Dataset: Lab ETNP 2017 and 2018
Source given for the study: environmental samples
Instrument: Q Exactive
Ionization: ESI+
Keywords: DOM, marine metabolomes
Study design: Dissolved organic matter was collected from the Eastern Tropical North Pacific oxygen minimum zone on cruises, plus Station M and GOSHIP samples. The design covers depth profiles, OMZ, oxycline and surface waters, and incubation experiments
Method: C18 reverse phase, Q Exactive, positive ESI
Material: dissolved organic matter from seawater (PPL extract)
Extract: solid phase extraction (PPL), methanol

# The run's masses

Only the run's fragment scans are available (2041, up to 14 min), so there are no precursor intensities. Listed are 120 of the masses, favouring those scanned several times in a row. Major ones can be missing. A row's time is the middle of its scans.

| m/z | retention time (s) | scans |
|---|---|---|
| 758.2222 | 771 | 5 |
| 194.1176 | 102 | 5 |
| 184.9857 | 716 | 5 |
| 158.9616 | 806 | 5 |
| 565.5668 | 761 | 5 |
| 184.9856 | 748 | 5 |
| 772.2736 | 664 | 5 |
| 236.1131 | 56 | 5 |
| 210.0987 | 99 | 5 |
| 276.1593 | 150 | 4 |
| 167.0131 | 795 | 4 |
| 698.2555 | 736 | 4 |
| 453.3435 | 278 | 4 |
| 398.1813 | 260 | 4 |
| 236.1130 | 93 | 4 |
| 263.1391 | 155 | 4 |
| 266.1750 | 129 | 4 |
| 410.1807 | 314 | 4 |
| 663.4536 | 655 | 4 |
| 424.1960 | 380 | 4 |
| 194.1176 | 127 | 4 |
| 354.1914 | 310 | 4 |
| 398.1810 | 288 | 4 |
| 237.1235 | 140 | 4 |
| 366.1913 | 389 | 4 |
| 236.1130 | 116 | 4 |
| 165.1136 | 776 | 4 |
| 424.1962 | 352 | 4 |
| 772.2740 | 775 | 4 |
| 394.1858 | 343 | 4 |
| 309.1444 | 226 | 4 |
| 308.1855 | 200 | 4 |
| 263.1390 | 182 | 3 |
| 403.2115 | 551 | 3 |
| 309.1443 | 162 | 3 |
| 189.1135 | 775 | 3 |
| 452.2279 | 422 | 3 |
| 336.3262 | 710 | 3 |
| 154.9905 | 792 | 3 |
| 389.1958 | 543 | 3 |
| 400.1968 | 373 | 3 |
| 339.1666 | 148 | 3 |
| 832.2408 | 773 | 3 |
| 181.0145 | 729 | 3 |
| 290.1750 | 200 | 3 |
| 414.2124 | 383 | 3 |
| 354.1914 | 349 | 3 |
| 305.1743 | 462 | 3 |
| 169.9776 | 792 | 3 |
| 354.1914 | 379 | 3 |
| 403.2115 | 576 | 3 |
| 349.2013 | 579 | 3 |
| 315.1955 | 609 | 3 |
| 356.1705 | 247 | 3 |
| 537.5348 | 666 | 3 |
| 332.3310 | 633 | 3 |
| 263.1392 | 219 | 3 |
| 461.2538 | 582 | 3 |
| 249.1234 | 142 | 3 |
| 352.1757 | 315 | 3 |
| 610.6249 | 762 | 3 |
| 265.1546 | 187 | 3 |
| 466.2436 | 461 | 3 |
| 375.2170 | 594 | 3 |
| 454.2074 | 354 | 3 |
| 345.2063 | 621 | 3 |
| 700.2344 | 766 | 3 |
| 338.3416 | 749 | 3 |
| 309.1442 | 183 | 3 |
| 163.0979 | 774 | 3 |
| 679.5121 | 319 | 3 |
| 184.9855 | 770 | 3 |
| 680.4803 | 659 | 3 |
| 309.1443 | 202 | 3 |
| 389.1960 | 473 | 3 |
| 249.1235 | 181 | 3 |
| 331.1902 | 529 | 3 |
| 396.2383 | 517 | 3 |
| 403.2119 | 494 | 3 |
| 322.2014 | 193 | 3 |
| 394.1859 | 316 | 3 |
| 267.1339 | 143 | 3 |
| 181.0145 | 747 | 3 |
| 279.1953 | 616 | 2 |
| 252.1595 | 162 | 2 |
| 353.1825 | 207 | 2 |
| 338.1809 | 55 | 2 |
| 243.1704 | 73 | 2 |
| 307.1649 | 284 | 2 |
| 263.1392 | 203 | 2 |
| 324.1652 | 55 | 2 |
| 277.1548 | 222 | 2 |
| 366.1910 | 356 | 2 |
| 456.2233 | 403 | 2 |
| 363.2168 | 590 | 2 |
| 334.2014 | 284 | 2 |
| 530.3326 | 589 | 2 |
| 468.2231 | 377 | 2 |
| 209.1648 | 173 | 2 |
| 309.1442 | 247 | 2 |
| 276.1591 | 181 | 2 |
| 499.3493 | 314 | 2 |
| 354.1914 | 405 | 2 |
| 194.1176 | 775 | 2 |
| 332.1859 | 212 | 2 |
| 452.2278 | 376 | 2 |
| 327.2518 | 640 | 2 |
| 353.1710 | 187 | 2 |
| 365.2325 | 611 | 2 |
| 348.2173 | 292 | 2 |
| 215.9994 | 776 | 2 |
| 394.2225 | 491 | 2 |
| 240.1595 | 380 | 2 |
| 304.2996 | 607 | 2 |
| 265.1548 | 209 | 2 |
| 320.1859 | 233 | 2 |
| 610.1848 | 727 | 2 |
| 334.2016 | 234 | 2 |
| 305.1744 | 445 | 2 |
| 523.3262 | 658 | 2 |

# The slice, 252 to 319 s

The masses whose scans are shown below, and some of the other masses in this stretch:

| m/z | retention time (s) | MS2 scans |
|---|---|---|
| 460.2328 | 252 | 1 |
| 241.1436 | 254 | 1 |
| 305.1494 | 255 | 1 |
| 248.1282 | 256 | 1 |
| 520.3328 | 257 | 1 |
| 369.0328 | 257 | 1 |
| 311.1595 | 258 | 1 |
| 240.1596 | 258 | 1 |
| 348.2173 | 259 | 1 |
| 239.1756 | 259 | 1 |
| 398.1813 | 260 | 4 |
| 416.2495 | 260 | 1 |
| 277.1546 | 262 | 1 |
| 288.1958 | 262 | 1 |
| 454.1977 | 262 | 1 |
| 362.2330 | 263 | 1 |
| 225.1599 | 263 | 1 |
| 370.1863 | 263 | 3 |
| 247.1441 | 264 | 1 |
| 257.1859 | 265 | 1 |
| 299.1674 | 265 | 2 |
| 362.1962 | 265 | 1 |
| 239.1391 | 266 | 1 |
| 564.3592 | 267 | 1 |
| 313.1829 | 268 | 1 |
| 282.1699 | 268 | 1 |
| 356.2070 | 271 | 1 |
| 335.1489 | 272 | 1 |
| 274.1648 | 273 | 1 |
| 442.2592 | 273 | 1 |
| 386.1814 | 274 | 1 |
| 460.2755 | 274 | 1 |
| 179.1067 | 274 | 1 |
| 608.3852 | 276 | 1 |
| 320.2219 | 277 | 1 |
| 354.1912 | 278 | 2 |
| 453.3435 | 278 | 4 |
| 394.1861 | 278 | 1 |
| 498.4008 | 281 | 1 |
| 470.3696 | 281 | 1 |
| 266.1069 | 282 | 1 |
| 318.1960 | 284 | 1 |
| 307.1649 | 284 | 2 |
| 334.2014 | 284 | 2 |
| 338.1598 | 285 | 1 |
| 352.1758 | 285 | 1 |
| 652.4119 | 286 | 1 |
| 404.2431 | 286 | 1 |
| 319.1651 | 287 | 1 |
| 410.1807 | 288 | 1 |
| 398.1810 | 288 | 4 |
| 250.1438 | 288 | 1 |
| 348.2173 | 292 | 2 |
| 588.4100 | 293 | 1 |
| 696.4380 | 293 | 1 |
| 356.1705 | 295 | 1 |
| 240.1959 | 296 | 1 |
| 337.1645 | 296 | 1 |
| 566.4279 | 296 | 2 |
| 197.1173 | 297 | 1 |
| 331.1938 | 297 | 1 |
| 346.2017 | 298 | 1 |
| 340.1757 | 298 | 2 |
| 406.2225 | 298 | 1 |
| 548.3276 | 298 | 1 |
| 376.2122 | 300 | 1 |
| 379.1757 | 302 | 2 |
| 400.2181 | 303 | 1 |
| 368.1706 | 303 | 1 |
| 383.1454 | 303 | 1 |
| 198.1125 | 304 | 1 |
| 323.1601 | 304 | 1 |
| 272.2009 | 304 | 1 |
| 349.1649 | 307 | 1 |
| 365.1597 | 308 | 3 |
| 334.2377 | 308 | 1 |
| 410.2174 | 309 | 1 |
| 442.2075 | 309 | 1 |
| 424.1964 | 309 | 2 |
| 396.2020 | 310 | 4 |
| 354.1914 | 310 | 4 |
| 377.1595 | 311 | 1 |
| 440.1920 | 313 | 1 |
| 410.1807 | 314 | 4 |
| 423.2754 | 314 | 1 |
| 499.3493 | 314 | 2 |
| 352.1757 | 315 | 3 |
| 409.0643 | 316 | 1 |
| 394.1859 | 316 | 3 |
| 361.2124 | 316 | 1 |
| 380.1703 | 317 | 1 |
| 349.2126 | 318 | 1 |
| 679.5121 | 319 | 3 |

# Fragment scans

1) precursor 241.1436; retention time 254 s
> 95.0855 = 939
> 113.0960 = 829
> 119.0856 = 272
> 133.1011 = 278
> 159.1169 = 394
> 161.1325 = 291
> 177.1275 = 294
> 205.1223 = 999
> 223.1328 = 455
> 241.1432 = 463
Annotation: C13H21O4+; most likely C13H20O4 as [M+H]+. No structure assigned.
Peak formulas, by exact mass: 95.0855 C7H11+; 113.0960 C7H13O+; 119.0856 C9H11+; 133.1011 C10H13+; 159.1169 C12H15+; 161.1325 C12H17+ loss of CH4O4; 177.1275 C12H17O+ loss of CH2O2 + H2O; 205.1223 C13H17O2+ loss of 2 H2O; 223.1328 C13H19O3+ loss of H2O; 241.1432 precursor

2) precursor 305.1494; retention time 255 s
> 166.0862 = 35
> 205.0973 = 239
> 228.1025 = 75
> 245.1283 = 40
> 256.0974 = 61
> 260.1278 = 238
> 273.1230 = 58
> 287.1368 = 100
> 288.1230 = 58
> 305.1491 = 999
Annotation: The ion is C16H21N2O4+.
Peak formulas, by exact mass: 166.0862 C9H12NO2+; 205.0973 C11H13N2O2+; 228.1025 C14H14NO2+ loss of C2H7NO2; 245.1283 C14H17N2O2+ loss of C2H4O2; 256.0974 C15H14NO3+; 260.1278 C15H18NO3+ loss of CH3NO; 273.1230 C15H17N2O3+ loss of CH4O; 288.1230 C16H18NO4+ loss of NH3; 305.1491 precursor

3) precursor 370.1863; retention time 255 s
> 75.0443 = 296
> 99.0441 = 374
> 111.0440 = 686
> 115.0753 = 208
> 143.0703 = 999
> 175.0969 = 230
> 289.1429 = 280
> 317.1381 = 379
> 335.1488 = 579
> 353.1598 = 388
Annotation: C18H28NO7+; most likely C18H24O7 as [M+NH4]+. No structure assigned.
Peak formulas, by exact mass: 75.0443 C3H7O2+; 99.0441 C5H7O2+; 111.0440 C6H7O2+; 115.0753 C6H11O2+; 143.0703 C7H11O3+; 175.0969 C8H15O4+; 289.1429 C17H21O4+; 317.1381 C18H21O5+ loss of 2 H2O + NH3; 335.1488 C18H23O6+ loss of H2O + NH3; 353.1598 C18H25O7+ loss of NH3

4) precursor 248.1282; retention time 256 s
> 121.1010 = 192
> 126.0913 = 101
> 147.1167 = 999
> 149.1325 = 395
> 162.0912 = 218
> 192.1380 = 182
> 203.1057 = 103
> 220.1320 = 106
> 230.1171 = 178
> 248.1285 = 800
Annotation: The ion is C14H18NO3+.
Peak formulas, by exact mass: 121.1010 C9H13+; 126.0913 C7H12NO+; 147.1167 C11H15+; 149.1325 C11H17+ loss of C3HNO3; 162.0912 C10H12NO+ loss of C4H6O2; 192.1380 C12H18NO+ loss of C2O2; 203.1057 C13H15O2+ loss of CH3NO; 230.1171 C14H16NO2+ loss of H2O; 248.1285 precursor

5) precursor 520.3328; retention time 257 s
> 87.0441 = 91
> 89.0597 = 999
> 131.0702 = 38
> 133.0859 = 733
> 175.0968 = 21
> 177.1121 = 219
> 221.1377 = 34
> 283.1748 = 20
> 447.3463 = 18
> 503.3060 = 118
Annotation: C22H46O12, seen as [M+NH4]+. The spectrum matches undecaethylene glycol, O(CCOCCO)CCOCCOCCOCCOCCOCCOCCOCCOCCO (MSI level 2). Class: Organic oxygen compounds / Organooxygen compounds.
Peak formulas, by exact mass: 87.0441 C4H7O2+; 89.0597 C4H9O2+; 131.0702 C6H11O3+; 133.0859 C6H13O3+; 175.0968 C8H15O4+; 177.1121 C8H17O4+; 221.1377 C10H21O5+; 503.3060 C22H47O12+ loss of NH3

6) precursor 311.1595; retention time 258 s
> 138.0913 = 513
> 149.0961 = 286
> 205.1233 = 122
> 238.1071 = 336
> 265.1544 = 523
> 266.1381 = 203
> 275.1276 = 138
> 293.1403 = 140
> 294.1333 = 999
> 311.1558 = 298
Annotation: The ion is C15H23N2O5+.
Peak formulas, by exact mass: 138.0913 C8H12NO+; 149.0961 C10H13O+; 238.1071 C12H16NO4+ loss of C3H7NO; 265.1544 C14H21N2O3+ loss of CH2O2; 266.1381 C14H20NO4+ loss of CH3NO; 294.1333 C15H20NO5+ loss of NH3

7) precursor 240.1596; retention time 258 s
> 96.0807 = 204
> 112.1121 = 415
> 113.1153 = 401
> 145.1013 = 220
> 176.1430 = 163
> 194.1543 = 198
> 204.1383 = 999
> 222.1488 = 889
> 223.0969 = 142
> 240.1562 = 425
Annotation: The ion is C13H22NO3+.
Peak formulas, by exact mass: 96.0807 C6H10N+; 112.1121 C7H14N+; 145.1013 C11H13+; 176.1430 C12H18N+ loss of CH2O2 + H2O; 194.1543 C12H20NO+ loss of CH2O2; 204.1383 C13H18NO+ loss of 2 H2O; 222.1488 C13H20NO2+ loss of H2O

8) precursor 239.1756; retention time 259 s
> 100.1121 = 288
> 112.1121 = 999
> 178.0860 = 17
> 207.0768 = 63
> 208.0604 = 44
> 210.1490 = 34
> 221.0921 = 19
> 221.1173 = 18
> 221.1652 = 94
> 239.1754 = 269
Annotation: C13H23N2O2+; most likely C13H22N2O2 as [M+H]+. No structure assigned.
Peak formulas, by exact mass: 100.1121 C6H14N+; 112.1121 C7H14N+; 221.1652 C13H21N2O+ loss of H2O; 239.1754 precursor

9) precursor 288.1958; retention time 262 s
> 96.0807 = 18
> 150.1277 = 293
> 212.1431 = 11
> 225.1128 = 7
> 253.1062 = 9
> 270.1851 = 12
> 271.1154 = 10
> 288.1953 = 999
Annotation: The ion is C18H26NO2+.
Peak formulas, by exact mass: 96.0807 C6H10N+; 150.1277 C10H16N+; 270.1851 C18H24NO+ loss of H2O; 288.1953 precursor

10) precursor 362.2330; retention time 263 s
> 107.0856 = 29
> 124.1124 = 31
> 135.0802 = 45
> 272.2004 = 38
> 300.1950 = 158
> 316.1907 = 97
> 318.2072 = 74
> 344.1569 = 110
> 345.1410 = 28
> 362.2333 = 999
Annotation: The ion is C21H32NO4+.
Candidates, with the chance of each: Formebolone, CC12C=C(C=O)C(=O)C=C1CCC1C2C(O)CC2(C)C1CCC2(C)O as [M+NH4]+: 0.09; CN1C(=O)CC2C3CC=C4CC5(CCC4(C)C3C(O)CC21C)OCCO5 as [M+H]+: 0.03; something else: 0.88
Peak formulas, by exact mass: 107.0856 C8H11+; 124.1124 C8H14N+; 135.0802 C9H11O+; 272.2004 C18H26NO+ loss of C3H6O3; 300.1950 C19H26NO2+ loss of C2H6O2; 316.1907 C19H26NO3+ loss of C2H6O; 318.2072 C19H28NO3+ loss of C2H4O; 362.2333 precursor

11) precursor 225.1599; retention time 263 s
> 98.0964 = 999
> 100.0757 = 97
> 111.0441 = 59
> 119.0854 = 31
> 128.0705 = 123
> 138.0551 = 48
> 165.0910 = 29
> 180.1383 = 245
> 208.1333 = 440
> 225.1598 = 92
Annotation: The ion is C12H21N2O2+.
Peak formulas, by exact mass: 98.0964 C6H12N+; 100.0757 C5H10NO+; 111.0441 C6H7O2+; 128.0705 C6H10NO2+ loss of C6H11N; 138.0551 C7H8NO2+ loss of C5H13N; 180.1383 C11H18NO+ loss of CH3NO; 208.1333 C12H18NO2+ loss of NH3; 225.1598 precursor

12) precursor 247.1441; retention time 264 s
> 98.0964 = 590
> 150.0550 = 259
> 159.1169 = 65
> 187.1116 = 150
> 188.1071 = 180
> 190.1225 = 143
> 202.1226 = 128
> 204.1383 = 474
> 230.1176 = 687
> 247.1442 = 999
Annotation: The ion is C14H19N2O2+.
Peak formulas, by exact mass: 98.0964 C6H12N+; 150.0550 C8H8NO2+ loss of C6H11N; 159.1169 C12H15+ loss of C2H4N2O2; 187.1116 C13H15O+ loss of CH4N2O; 188.1071 C12H14NO+ loss of C2H5NO; 190.1225 C12H16NO+ loss of C2H3NO; 202.1226 C13H16NO+ loss of CH3NO; 204.1383 C13H18NO+ loss of HNCO; 230.1176 C14H16NO2+ loss of NH3; 247.1442 precursor

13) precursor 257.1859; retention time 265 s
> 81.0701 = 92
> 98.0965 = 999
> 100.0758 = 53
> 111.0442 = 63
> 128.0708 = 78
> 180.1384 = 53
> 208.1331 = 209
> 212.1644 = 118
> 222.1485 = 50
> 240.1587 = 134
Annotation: C13H25N2O3+; most likely C13H24N2O3 as [M+H]+. No structure assigned.
Peak formulas, by exact mass: 81.0701 C6H9+; 98.0965 C6H12N+; 100.0758 C5H10NO+; 111.0442 C6H7O2+; 128.0708 C6H10NO2+; 180.1384 C11H18NO+ loss of C2H7NO2; 208.1331 C12H18NO2+; 212.1644 C12H22NO2+ loss of CH3NO; 222.1485 C13H20NO2+ loss of H2O + NH3; 240.1587 C13H22NO3+ loss of NH3

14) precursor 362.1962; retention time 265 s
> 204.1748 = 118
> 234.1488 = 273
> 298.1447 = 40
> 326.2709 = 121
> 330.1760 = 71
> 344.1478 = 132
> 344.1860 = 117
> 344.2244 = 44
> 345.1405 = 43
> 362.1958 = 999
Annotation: The ion is C20H28NO5+.
Peak formulas, by exact mass: 204.1748 C14H22N+; 234.1488 C14H20NO2+; 298.1447 C18H20NO3+; 344.1860 C20H26NO4+ loss of H2O; 362.1958 precursor

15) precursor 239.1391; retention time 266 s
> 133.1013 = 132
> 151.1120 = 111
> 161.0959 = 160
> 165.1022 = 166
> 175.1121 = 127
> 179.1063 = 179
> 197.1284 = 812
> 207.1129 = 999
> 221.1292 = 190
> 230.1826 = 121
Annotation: C12H19N2O3+; most likely C12H18N2O3 as [M+H]+. No structure assigned.
Peak formulas, by exact mass: 133.1013 C10H13+; 151.1120 C10H15O+ loss of C2H4N2O2; 161.0959 C11H13O+ loss of CH6N2O2; 165.1022 C9H13N2O+ loss of C3H6O2; 179.1063 C11H15O2+ loss of CH4N2O; 197.1284 C10H17N2O2+ loss of C2H2O; 207.1129 C11H15N2O2+ loss of CH4O; 221.1292 C12H17N2O2+ loss of H2O

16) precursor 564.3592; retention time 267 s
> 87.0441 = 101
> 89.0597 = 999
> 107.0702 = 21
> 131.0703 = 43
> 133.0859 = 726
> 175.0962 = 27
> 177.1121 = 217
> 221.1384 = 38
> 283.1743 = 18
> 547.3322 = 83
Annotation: Putatively dodecaethylene glycol (C24H50O13, [M+NH4]+): OCCOCCOCCOCCOCCOCCOCCOCCOCCOCCOCCOCCO.
Peak formulas, by exact mass: 87.0441 C4H7O2+; 89.0597 C4H9O2+; 131.0703 C6H11O3+; 133.0859 C6H13O3+; 175.0962 C8H15O4+; 177.1121 C8H17O4+; 221.1384 C10H21O5+; 547.3322 C24H51O13+ loss of NH3

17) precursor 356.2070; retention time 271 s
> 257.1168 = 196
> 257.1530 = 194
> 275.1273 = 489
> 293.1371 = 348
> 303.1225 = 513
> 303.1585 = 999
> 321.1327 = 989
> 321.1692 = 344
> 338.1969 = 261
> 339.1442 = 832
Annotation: The ion is C18H30NO6+.
Peak formulas, by exact mass: 257.1168 C16H17O3+; 257.1530 C17H21O2+; 275.1273 C16H19O4+; 303.1585 C18H23O4+ loss of 2 H2O + NH3; 321.1692 C18H25O5+ loss of H2O + NH3; 338.1969 C18H28NO5+ loss of H2O

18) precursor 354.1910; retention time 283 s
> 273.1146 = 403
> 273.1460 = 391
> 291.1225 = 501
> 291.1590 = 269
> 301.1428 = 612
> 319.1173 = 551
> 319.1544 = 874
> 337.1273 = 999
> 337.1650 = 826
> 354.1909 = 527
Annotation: C18H28NO6+; most likely C18H24O6 as [M+NH4]+. No structure assigned.
Peak formulas, by exact mass: 291.1225 C16H19O5+; 291.1590 C17H23O4+ loss of CH5NO2; 301.1428 C18H21O4+ loss of 2 H2O + NH3; 319.1544 C18H23O5+ loss of H2O + NH3; 337.1650 C18H25O6+ loss of NH3; 354.1909 precursor

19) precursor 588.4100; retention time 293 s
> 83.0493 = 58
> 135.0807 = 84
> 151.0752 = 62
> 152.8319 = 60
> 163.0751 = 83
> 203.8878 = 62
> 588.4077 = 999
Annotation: [M+Na]+ of C30H55N5O5; best candidate, uncertain: O=C1CCCCCNC(=O)CCCCCNC(=O)CCCCCNC(=O)CCCCCNC(=O)CCCCCN1. Another ion of the same compound would help confirm this.
Peak formulas, by exact mass: 83.0493 C5H7O+; 135.0807 C9H11O+; 151.0752 C9H11O2+; 163.0751 C10H11O2+; 588.4077 precursor

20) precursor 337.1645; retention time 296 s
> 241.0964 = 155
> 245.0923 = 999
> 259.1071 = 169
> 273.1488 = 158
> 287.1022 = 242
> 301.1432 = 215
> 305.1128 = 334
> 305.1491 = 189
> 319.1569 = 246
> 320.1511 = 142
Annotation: C18H25O6+; most likely C18H24O6 as [M+H]+. No structure assigned.

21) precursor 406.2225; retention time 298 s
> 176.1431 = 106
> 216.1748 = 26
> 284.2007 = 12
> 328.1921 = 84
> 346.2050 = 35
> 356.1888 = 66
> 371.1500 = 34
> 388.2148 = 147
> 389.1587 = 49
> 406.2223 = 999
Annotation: Ion formula probably C22H32NO6+.

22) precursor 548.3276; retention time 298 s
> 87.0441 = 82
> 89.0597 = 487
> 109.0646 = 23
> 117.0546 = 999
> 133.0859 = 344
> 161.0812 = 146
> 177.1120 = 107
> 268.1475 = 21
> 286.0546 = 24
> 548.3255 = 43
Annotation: Likely COC(=O)COCCOCCOCCOCCOCCOCCOCCOCCOCCOCCO (C23H46O13, [M+NH4]+).
Candidates for C23H46O13 [M+NH4]+, with the chance of each: COC(=O)COCCOCCOCCOCCOCCOCCOCCOCCOCCOCCO: 0.73; O=C(O)CCOCCOCCOCCOCCOCCOCCOCCOCCOCCOCCO: 0.04; something else: 0.23
Peak formulas, by exact mass: 87.0441 C4H7O2+; 89.0597 C4H9O2+; 117.0546 C5H9O3+; 133.0859 C6H13O3+; 161.0812 C7H13O4+; 177.1120 C8H17O4+; 548.3255 precursor

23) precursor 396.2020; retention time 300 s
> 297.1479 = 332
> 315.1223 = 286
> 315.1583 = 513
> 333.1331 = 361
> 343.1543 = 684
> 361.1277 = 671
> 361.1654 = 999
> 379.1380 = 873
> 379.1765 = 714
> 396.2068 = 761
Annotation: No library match. No confident formula. Neutral losses: NH3 to 379.1765, H2O + NH3 to 361.1654.

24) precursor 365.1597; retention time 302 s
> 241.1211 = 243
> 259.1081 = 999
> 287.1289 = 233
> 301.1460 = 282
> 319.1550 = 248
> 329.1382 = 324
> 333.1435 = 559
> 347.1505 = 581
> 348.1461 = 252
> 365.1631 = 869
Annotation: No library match. No confident formula. Neutral losses: 2 H2O to 329.1382, CH2O2 to 319.1550.

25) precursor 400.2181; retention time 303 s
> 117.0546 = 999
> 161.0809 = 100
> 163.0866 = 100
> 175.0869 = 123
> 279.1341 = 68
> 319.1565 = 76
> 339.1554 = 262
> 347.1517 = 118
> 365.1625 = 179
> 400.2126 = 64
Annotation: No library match. No confident formula. Small ions: 161.0809 C7H13O4+, 117.0546 C5H9O3+.

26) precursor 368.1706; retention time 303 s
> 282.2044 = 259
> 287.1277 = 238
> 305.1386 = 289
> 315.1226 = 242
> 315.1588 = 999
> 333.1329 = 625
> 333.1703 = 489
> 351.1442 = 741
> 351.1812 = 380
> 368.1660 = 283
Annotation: C18H26NO7+; most likely C18H22O7 as [M+NH4]+. No structure assigned.

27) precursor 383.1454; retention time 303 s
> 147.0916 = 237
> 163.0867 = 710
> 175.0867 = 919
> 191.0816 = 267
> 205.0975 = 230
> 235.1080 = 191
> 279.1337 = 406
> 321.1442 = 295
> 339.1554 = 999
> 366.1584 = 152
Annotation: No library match. Tentative formulas, best first: C17H23N2O8+, score 0.22. Neutral losses: CO2 to 339.1554. Small ions: 147.0916 C9H11N2+.

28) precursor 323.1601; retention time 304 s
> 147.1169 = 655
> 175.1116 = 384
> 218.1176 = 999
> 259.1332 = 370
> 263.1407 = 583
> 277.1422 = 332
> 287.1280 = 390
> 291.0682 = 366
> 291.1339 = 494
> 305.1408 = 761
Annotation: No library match. No confident formula. Neutral losses: CH4O to 291.1339. Small ions: 147.1169 C11H15+.

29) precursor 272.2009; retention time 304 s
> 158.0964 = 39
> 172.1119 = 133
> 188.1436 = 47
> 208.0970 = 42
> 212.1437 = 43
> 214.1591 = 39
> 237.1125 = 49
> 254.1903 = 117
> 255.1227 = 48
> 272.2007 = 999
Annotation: The ion is C18H26NO+.
Peak formulas, by exact mass: 158.0964 C11H12N+; 172.1119 C12H14N+; 188.1436 C13H18N+ loss of C5H8O; 212.1437 C15H18N+ loss of C3H8O; 214.1591 C15H20N+ loss of C3H6O; 254.1903 C18H24N+ loss of H2O; 272.2007 precursor

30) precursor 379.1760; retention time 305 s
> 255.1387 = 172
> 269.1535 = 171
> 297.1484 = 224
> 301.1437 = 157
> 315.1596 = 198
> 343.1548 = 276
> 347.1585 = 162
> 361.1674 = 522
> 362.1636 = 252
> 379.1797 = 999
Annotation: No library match. No confident formula. Neutral losses: 2 H2O to 343.1548, CH2O2 + H2O to 315.1596.

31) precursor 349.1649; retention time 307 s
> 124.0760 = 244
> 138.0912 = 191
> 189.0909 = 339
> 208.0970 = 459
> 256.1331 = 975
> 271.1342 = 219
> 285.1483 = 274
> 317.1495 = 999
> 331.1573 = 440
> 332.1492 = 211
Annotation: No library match. No confident formula. Neutral losses: CH2O2 + H2O to 285.1483. Small ions: 138.0912 C8H12NO+, 124.0760 C7H10NO+.

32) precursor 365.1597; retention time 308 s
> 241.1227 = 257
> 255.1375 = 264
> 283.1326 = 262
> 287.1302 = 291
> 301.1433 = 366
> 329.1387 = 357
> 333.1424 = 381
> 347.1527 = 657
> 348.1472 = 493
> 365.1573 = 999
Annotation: The ion is C19H25O7+.
Candidates for C19H24O7 [M+H]+, with the chance of each: Nagilactone B, CC(C)c1oc(=O)cc2c1C(O)C1OC(=O)C3(C)CC(O)C(O)C2(C)C13: 0.20; 6alpha-hydroxyeurycomalactone, CC1=CC(=O)C(O)C2(C)C1C(O)C(=O)C1(C)C3C(=O)OC(C3C)C(O)C12: 0.11; something else: 0.69
Peak formulas, by exact mass: 241.1227 C16H17O2+; 255.1375 C17H19O2+; 283.1326 C18H19O3+; 301.1433 C18H21O4+ loss of CH2O2 + H2O; 329.1387 C19H21O5+ loss of 2 H2O; 365.1573 precursor

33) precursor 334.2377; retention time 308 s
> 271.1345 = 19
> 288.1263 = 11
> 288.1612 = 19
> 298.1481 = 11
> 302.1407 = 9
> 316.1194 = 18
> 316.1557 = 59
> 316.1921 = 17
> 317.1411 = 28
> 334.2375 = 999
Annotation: Ion formula probably C20H32NO3+.

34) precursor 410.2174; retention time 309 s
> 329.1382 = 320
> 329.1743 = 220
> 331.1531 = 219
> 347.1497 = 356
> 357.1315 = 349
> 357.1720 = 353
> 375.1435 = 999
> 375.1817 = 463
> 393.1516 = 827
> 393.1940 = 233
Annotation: C21H32NO7+; most likely C21H28O7 as [M+NH4]+. No structure assigned.

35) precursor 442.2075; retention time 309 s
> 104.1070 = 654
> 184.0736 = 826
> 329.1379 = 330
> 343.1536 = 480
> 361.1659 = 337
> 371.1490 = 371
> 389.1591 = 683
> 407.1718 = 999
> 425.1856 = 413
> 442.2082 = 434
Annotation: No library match. No confident formula. Small ions: 104.1070 C5H14NO+. Often a marker: 104.1070 (choline); isomers are possible.

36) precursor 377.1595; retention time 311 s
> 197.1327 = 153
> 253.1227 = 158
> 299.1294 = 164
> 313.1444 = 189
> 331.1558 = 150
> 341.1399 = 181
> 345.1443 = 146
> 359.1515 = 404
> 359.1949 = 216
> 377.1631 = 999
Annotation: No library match. No confident formula. Neutral losses: CH2O2 + H2O to 313.1444.

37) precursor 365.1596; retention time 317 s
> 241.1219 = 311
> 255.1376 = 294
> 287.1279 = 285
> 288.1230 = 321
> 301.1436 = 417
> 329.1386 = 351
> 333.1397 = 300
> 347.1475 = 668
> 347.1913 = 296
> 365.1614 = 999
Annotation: The ion is C19H25O7+.
Peak formulas, by exact mass: 241.1219 C16H17O2+; 255.1376 C17H19O2+; 287.1279 C17H19O4+ loss of C2H6O3; 301.1436 C18H21O4+ loss of CH2O2 + H2O; 329.1386 C19H21O5+ loss of 2 H2O; 365.1614 precursor

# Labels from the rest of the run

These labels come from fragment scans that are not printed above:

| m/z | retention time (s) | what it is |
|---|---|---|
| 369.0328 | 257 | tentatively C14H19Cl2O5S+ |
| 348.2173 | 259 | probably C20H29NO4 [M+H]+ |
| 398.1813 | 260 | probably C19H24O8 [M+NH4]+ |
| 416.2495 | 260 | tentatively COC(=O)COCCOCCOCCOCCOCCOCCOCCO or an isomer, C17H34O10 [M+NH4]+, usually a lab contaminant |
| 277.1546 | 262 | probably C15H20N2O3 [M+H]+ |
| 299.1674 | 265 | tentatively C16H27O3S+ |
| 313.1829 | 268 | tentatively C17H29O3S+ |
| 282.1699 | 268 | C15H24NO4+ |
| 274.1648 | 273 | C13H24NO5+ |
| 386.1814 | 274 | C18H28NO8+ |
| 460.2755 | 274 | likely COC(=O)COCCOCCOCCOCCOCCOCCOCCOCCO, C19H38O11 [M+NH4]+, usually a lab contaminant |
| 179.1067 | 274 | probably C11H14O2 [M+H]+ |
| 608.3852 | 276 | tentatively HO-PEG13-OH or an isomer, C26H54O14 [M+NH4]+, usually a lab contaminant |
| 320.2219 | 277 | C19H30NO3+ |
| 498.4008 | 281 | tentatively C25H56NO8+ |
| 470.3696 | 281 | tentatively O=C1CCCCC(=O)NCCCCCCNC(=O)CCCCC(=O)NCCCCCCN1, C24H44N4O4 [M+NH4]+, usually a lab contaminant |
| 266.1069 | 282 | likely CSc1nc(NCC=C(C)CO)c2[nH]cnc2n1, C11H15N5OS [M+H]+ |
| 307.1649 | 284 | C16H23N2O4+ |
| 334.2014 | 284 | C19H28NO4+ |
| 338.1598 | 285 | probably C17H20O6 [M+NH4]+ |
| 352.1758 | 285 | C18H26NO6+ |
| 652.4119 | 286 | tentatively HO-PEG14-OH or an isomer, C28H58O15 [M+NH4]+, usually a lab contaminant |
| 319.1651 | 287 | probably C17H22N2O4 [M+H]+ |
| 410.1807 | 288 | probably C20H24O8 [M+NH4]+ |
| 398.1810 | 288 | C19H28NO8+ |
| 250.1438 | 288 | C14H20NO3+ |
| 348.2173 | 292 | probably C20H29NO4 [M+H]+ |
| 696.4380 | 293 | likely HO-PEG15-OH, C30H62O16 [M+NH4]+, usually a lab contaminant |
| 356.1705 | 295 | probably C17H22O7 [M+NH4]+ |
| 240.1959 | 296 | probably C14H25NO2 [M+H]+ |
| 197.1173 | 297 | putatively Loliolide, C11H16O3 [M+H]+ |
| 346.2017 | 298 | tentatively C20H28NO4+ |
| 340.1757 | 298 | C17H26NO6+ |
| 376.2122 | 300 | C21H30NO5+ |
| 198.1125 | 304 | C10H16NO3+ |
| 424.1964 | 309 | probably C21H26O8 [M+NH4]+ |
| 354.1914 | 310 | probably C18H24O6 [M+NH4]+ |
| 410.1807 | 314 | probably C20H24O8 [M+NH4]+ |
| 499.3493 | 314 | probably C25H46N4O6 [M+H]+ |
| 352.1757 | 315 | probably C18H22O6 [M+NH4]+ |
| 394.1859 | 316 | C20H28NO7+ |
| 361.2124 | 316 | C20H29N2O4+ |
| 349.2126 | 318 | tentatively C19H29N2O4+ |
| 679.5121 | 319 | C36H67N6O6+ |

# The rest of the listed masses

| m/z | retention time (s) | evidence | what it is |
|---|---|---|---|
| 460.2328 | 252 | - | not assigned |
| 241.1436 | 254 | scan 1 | probably C13H20O4 [M+H]+ |
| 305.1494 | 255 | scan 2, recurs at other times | C16H21N2O4+ (perhaps background, or a peak's tail) |
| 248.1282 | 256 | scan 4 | C14H18NO3+ |
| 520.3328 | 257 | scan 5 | putatively undecaethylene glycol, C22H46O12 [M+NH4]+, usually a lab contaminant |
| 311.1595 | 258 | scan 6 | C15H23N2O5+ |
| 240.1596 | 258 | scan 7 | C13H22NO3+ |
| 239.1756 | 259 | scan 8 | probably C13H22N2O2 [M+H]+ |
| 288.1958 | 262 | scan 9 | C18H26NO2+ |
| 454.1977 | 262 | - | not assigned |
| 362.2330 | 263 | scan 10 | C21H32NO4+ |
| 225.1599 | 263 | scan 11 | C12H21N2O2+ |
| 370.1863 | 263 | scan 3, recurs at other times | probably C18H24O7 [M+NH4]+ (perhaps background, or a peak's tail) |
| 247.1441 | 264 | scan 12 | C14H19N2O2+ |
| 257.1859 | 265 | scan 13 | probably C13H24N2O3 [M+H]+ |
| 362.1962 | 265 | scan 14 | C20H28NO5+ |
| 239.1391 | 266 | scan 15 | probably C12H18N2O3 [M+H]+ |
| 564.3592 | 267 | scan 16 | putatively dodecaethylene glycol, C24H50O13 [M+NH4]+, usually a lab contaminant |
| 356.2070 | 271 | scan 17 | C18H30NO6+ |
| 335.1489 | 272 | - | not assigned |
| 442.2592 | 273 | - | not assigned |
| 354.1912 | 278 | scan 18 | probably C18H24O6 [M+NH4]+ |
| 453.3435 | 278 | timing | probably [M+H]+ of the molecule that gives 470.3696 (tentatively O=C1CCCCC(=O)NCCCCCCNC(=O)CCCCC(=O)NCCCCCCN1), usually a lab contaminant |
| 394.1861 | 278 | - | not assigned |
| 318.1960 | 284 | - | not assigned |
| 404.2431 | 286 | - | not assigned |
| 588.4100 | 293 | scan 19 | tentatively O=C1CCCCCNC(=O)CCCCCNC(=O)CCCCCNC(=O)CCCCCNC(=O)CCCCCN1, C30H55N5O5 [M+Na]+, usually a lab contaminant |
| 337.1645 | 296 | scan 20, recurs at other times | probably C18H24O6 [M+H]+ (perhaps background, or a peak's tail) |
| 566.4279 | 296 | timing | probably [M+H]+ of the molecule that gives 588.4100 (C30H55N5O5), usually a lab contaminant |
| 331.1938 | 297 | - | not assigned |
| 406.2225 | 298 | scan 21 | tentatively C22H32NO6+ |
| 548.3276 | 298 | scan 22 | likely COC(=O)COCCOCCOCCOCCOCCOCCOCCOCCOCCOCCO, C23H46O13 [M+NH4]+, usually a lab contaminant |
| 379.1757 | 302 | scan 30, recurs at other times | not assigned (perhaps background, or a peak's tail) |
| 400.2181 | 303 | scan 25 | not assigned |
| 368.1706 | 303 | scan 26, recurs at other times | probably C18H22O7 [M+NH4]+ (perhaps background, or a peak's tail) |
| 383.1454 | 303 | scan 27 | not assigned |
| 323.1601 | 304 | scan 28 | not assigned |
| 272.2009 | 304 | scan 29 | C18H26NO+ |
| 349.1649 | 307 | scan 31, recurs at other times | not assigned (perhaps background, or a peak's tail) |
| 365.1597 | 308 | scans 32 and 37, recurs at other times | C19H25O7+ (perhaps background, or a peak's tail) |
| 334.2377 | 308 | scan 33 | tentatively C20H32NO3+ |
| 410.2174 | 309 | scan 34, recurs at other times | probably C21H28O7 [M+NH4]+ (perhaps background, or a peak's tail) |
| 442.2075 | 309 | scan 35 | not assigned |
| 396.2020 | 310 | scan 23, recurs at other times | not assigned (perhaps background, or a peak's tail) |
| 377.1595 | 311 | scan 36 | not assigned |
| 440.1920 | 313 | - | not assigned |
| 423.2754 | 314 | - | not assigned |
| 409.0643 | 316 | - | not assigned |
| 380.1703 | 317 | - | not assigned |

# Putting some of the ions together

- At 281 s, 2 masses probably come from one molecule, tentatively O=C1CCCCC(=O)NCCCCCCNC(=O)CCCCC(=O)NCCCCCCN1 (C24H44N4O4), usually a lab contaminant: 470.3696 [M+NH4]+ and 453.3435 [M+H]+.
- At 293 s, 2 masses probably come from one molecule, tentatively O=C1CCCCCNC(=O)CCCCCNC(=O)CCCCCNC(=O)CCCCCNC(=O)CCCCCN1 (C30H55N5O5), usually a lab contaminant: 588.4100 [M+Na]+ and 566.4279 [M+H]+.